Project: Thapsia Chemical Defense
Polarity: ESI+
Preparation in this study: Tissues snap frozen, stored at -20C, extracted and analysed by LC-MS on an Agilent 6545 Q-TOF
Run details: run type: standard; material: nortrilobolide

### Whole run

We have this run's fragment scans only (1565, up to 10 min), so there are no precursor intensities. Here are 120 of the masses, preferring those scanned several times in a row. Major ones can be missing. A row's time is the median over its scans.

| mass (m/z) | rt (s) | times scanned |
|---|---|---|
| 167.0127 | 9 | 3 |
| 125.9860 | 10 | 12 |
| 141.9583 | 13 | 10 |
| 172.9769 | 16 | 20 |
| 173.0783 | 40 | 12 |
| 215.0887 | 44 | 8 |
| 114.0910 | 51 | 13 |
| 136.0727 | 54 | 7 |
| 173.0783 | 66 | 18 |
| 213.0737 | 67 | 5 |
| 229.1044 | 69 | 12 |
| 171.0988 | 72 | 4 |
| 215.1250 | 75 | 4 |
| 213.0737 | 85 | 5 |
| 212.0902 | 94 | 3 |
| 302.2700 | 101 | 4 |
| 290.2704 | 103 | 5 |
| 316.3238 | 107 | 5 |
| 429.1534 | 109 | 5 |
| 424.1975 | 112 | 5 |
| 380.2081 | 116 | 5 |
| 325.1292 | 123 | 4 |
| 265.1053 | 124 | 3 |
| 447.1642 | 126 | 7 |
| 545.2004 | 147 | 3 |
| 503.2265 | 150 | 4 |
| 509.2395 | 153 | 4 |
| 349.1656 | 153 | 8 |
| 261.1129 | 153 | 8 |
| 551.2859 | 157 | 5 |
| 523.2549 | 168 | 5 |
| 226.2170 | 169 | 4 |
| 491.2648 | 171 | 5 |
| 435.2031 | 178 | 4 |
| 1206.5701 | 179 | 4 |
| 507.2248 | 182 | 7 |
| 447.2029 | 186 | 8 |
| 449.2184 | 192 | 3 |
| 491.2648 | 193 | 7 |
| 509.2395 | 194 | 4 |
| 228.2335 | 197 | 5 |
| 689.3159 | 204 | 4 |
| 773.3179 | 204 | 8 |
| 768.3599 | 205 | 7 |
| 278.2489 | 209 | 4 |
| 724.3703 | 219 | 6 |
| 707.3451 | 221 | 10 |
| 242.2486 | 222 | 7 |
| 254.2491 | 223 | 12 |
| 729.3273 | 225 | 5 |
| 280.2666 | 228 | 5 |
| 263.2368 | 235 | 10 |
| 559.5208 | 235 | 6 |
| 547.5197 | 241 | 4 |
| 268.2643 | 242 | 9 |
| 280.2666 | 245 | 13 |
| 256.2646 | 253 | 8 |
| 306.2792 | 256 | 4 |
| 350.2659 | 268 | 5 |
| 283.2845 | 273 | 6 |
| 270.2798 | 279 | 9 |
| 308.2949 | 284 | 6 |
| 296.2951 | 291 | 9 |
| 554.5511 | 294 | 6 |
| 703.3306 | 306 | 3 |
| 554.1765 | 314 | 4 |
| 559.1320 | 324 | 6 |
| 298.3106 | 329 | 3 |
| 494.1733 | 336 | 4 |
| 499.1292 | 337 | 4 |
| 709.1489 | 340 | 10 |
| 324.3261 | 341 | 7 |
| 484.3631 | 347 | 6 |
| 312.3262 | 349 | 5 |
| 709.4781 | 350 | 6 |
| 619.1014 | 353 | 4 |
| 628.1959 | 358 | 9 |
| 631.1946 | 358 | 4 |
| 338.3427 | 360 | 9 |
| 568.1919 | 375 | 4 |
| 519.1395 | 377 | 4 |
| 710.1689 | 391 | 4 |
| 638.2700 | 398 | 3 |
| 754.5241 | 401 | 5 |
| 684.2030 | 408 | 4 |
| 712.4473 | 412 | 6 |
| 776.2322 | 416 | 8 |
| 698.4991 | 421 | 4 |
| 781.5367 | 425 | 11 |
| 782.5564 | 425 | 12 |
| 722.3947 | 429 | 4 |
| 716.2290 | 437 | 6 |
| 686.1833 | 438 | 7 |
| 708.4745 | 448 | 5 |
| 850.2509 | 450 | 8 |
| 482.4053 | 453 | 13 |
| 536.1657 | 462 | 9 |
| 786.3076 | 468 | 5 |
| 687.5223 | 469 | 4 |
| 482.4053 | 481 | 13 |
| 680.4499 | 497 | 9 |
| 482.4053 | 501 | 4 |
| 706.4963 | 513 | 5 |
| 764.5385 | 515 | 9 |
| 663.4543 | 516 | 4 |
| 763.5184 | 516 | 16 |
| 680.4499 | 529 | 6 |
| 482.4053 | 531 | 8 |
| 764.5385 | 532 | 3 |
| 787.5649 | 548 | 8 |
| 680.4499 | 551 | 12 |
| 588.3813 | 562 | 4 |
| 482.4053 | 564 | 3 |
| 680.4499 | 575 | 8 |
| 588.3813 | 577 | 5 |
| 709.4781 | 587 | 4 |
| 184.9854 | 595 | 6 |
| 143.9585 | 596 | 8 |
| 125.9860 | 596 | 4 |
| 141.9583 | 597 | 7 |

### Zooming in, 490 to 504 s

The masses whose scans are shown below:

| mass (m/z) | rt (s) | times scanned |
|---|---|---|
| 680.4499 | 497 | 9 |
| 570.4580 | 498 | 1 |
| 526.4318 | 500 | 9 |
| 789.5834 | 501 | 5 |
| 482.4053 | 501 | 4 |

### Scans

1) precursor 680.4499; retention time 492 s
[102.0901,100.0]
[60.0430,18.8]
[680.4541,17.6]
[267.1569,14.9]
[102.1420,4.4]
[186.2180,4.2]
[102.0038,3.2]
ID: A weak lead: PS 28:0, C34H66NO10P, [M+H]+. A better scan would help confirm this.
Annotated peaks: m/z 102.0901 C5H12NO+; m/z 267.1569 C15H23O4+; m/z 680.4541 C34H67NO10P+ (precursor)

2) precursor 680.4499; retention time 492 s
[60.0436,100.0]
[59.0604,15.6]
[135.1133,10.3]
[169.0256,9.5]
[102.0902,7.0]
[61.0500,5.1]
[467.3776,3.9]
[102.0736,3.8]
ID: A weak lead: PS 28:0, C34H66NO10P, [M+H]+. A better scan would help confirm this.
Annotated peaks: m/z 60.0436 C2H6NO+; m/z 102.0902 C5H12NO+; m/z 169.0256 C4H10O5P+

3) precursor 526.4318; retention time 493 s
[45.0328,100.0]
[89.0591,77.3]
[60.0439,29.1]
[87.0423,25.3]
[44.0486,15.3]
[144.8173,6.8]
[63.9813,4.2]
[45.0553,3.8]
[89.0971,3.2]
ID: Composition C27H60NO8+; not identified further. A better scan would help confirm this.
Annotated peaks: m/z 45.0328 C2H5O+

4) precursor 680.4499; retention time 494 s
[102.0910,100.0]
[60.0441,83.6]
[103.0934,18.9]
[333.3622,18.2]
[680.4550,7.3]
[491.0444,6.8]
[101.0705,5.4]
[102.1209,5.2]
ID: A weak lead: PS 28:0, C34H66NO10P, [M+H]+. A better scan would help confirm this.
Annotated peaks: m/z 60.0441 C2H6NO+; m/z 102.0910 C5H12NO+; m/z 680.4550 C34H67NO10P+ (precursor)

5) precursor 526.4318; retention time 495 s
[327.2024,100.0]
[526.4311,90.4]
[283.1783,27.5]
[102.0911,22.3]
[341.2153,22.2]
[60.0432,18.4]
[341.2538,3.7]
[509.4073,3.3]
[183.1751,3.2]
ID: Composition C27H60NO8+; not identified further. Class: Organooxygen compounds. A better scan would help confirm this.
Annotated peaks: m/z 327.2024 C14H31O8+; m/z 341.2153 C15H33O8+; m/z 526.4311 C27H60NO8+ (precursor)

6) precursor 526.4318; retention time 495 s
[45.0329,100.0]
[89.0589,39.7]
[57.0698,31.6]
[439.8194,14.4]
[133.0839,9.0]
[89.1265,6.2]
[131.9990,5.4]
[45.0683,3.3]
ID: Ion C27H60NO8+, likely [M+NH4]+ of C27H56O8; structure open. Class: Organooxygen compounds.
Annotated peaks: m/z 45.0329 C2H5O+; m/z 57.0698 C4H9+
Ranked candidates for C27H56O8 [M+NH4]+: 0.21 CCCCCCCCCCCCCOCCOCCOCCOCCOCCOCCOCCO; 0.79 not listed

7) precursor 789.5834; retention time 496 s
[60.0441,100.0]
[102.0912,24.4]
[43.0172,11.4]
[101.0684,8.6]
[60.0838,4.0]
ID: Low-mass fragments fit 60.0441 C2H6NO+, 43.0172 C2H3O+.

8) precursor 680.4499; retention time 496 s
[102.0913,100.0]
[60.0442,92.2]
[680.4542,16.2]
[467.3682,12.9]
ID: A weak lead: PS 28:0, C34H66NO10P, [M+H]+. A better scan would help confirm this.
Annotated peaks: m/z 60.0442 C2H6NO+; m/z 102.0913 C5H12NO+; m/z 680.4542 C34H67NO10P+ (precursor)

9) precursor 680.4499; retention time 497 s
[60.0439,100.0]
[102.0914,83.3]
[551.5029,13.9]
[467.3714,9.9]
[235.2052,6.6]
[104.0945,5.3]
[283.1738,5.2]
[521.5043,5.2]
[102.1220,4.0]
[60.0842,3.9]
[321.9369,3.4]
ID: A weak lead: PS 28:0, C34H66NO10P, [M+H]+. A better scan would help confirm this.
Annotated peaks: m/z 60.0439 C2H6NO+; m/z 102.0914 C5H12NO+; m/z 235.2052 C16H27O+; m/z 283.1738 C12H27O7+; m/z 467.3714 C28H51O5+

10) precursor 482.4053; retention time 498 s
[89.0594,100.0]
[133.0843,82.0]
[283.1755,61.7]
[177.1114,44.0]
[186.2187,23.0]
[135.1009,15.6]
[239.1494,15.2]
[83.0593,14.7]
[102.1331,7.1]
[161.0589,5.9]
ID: Ion C25H56NO7+, likely [M+NH4]+ of C25H52O7; structure open. Class: Organooxygen compounds.
Annotated peaks: m/z 135.1009 C6H15O3+; m/z 239.1494 C10H23O6+; m/z 283.1755 C12H27O7+
Ranked candidates for C25H52O7 [M+NH4]+: 0.14 CCCCCCCCCCCCCOCCOCCOCCOCCOCCOCCO; 0.08 CCCCCCCCCCCC(C)OCCOCCOCCOCCOCCOCCO (in silico); 0.78 not listed

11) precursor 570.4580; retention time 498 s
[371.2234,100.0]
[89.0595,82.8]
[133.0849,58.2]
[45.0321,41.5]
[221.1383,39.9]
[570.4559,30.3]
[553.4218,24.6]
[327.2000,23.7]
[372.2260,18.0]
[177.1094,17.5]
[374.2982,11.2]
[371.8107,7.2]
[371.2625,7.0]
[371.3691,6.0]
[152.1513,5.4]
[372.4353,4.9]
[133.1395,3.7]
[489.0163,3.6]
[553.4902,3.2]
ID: Best ion formula, uncertain: C29H64NO9+. A better scan would help confirm this.

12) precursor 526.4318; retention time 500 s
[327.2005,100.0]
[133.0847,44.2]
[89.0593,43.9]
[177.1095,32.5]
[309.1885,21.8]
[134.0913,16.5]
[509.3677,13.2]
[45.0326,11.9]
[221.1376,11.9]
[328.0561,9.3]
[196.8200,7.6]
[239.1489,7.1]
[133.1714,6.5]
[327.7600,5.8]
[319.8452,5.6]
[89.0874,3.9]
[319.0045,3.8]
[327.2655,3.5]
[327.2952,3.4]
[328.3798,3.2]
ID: Ion C27H60NO8+, likely [M+NH4]+ of C27H56O8; structure open. A better scan would help confirm this.
Annotated peaks: m/z 45.0326 C2H5O+; m/z 239.1489 C10H23O6+; m/z 327.2005 C14H31O8+
Ranked candidates for C27H56O8 [M+NH4]+: 0.10 CCCCCCCCCCCCCOCCOCCOCCOCCOCCOCCOCCO; 0.09 CCCCCCCCCCCC(C)OCCOCCOCCOCCOCCOCCOCCO (in silico); 0.04 CC(C)CCCCCCCCCCOCCOCCOCCOCCOCCOCCOCCO; 0.04 CCCCC(CCCC)(CCCC)OCCOCCOCCOCCOCCOCCOCCO; 0.73 not listed

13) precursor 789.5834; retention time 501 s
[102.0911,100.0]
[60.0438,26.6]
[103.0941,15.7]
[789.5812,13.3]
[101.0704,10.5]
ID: Low-mass fragments fit 101.0704 C4H9N2O+, 60.0438 C2H6NO+.

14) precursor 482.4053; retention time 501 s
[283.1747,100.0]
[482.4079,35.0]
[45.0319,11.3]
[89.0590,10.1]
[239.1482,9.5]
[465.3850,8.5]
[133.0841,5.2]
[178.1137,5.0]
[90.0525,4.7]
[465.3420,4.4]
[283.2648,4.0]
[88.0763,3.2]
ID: Composition C25H56NO7+; not identified further. A better scan would help confirm this.
Annotated peaks: m/z 239.1482 C10H23O6+; m/z 283.1747 C12H27O7+; m/z 482.4079 C25H56NO7+ (precursor)
Ranked candidates for C25H52O7 [M+NH4]+: 0.17 CCCCCCCCCCCCCOCCOCCOCCOCCOCCOCCO; 0.06 CCCCCCCCCCCC(C)OCCOCCOCCOCCOCCOCCO (in silico); 0.77 not listed

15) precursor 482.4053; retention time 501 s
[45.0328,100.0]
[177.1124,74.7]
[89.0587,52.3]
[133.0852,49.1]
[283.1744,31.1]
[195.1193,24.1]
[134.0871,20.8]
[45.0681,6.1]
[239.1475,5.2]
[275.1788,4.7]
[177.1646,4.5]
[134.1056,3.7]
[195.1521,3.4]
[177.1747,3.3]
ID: Ion C25H56NO7+, likely [M+NH4]+ of C25H52O7; structure open. Class: Organooxygen compounds.
Annotated peaks: m/z 45.0328 C2H5O+; m/z 177.1646 C13H21+; m/z 239.1475 C10H23O6+; m/z 283.1744 C12H27O7+
Ranked candidates for C25H52O7 [M+NH4]+: 0.12 CCCCCCCCCCCCCOCCOCCOCCOCCOCCOCCO; 0.07 CCCCCCCCCCCC(C)OCCOCCOCCOCCOCCOCCO (in silico); 0.81 not listed

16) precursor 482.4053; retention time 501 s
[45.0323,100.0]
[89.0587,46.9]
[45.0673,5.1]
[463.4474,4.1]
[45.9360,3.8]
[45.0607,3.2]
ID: Best ion formula, uncertain: C25H56NO7+.
Annotated peaks: m/z 45.0323 C2H5O+
Ranked candidates for C25H52O7 [M+NH4]+: 0.48 CCCCCCCCCCCCCOCCOCCOCCOCCOCCOCCO; 0.52 not listed

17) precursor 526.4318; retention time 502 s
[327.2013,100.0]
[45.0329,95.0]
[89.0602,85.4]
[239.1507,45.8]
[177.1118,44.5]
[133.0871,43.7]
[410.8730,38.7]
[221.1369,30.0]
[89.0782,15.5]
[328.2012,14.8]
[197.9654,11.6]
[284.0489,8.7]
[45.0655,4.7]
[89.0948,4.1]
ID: Best ion formula, uncertain: C27H60NO8+.
Annotated peaks: m/z 45.0329 C2H5O+; m/z 89.0948 C5H13O+; m/z 239.1507 C13H21NO3+•; m/z 327.2013 C14H31O8+

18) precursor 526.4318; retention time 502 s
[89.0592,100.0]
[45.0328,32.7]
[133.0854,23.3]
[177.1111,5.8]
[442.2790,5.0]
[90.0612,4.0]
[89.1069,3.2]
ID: Ion C27H60NO8+, likely [M+NH4]+ of C27H56O8; structure open. Class: Organooxygen compounds.
Annotated peaks: m/z 45.0328 C2H5O+
Ranked candidates for C27H56O8 [M+NH4]+: 0.19 CCCCCCCCCCCCCOCCOCCOCCOCCOCCOCCOCCO; 0.10 CCCCCCCCCCCC(C)OCCOCCOCCOCCOCCOCCOCCO (in silico); 0.71 not listed

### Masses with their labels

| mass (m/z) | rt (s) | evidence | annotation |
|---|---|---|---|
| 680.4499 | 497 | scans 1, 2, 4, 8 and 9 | tentatively PS 28:0, C34H66NO10P [M+H]+ |
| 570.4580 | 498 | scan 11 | tentatively C29H64NO9+ |
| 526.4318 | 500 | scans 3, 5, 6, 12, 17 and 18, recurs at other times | probably C27H56O8 [M+NH4]+ (perhaps background, or a peak's tail) |
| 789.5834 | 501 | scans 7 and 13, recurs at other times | unknown (perhaps background, or a peak's tail) |
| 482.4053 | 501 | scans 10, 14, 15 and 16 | probably C25H52O7 [M+NH4]+ |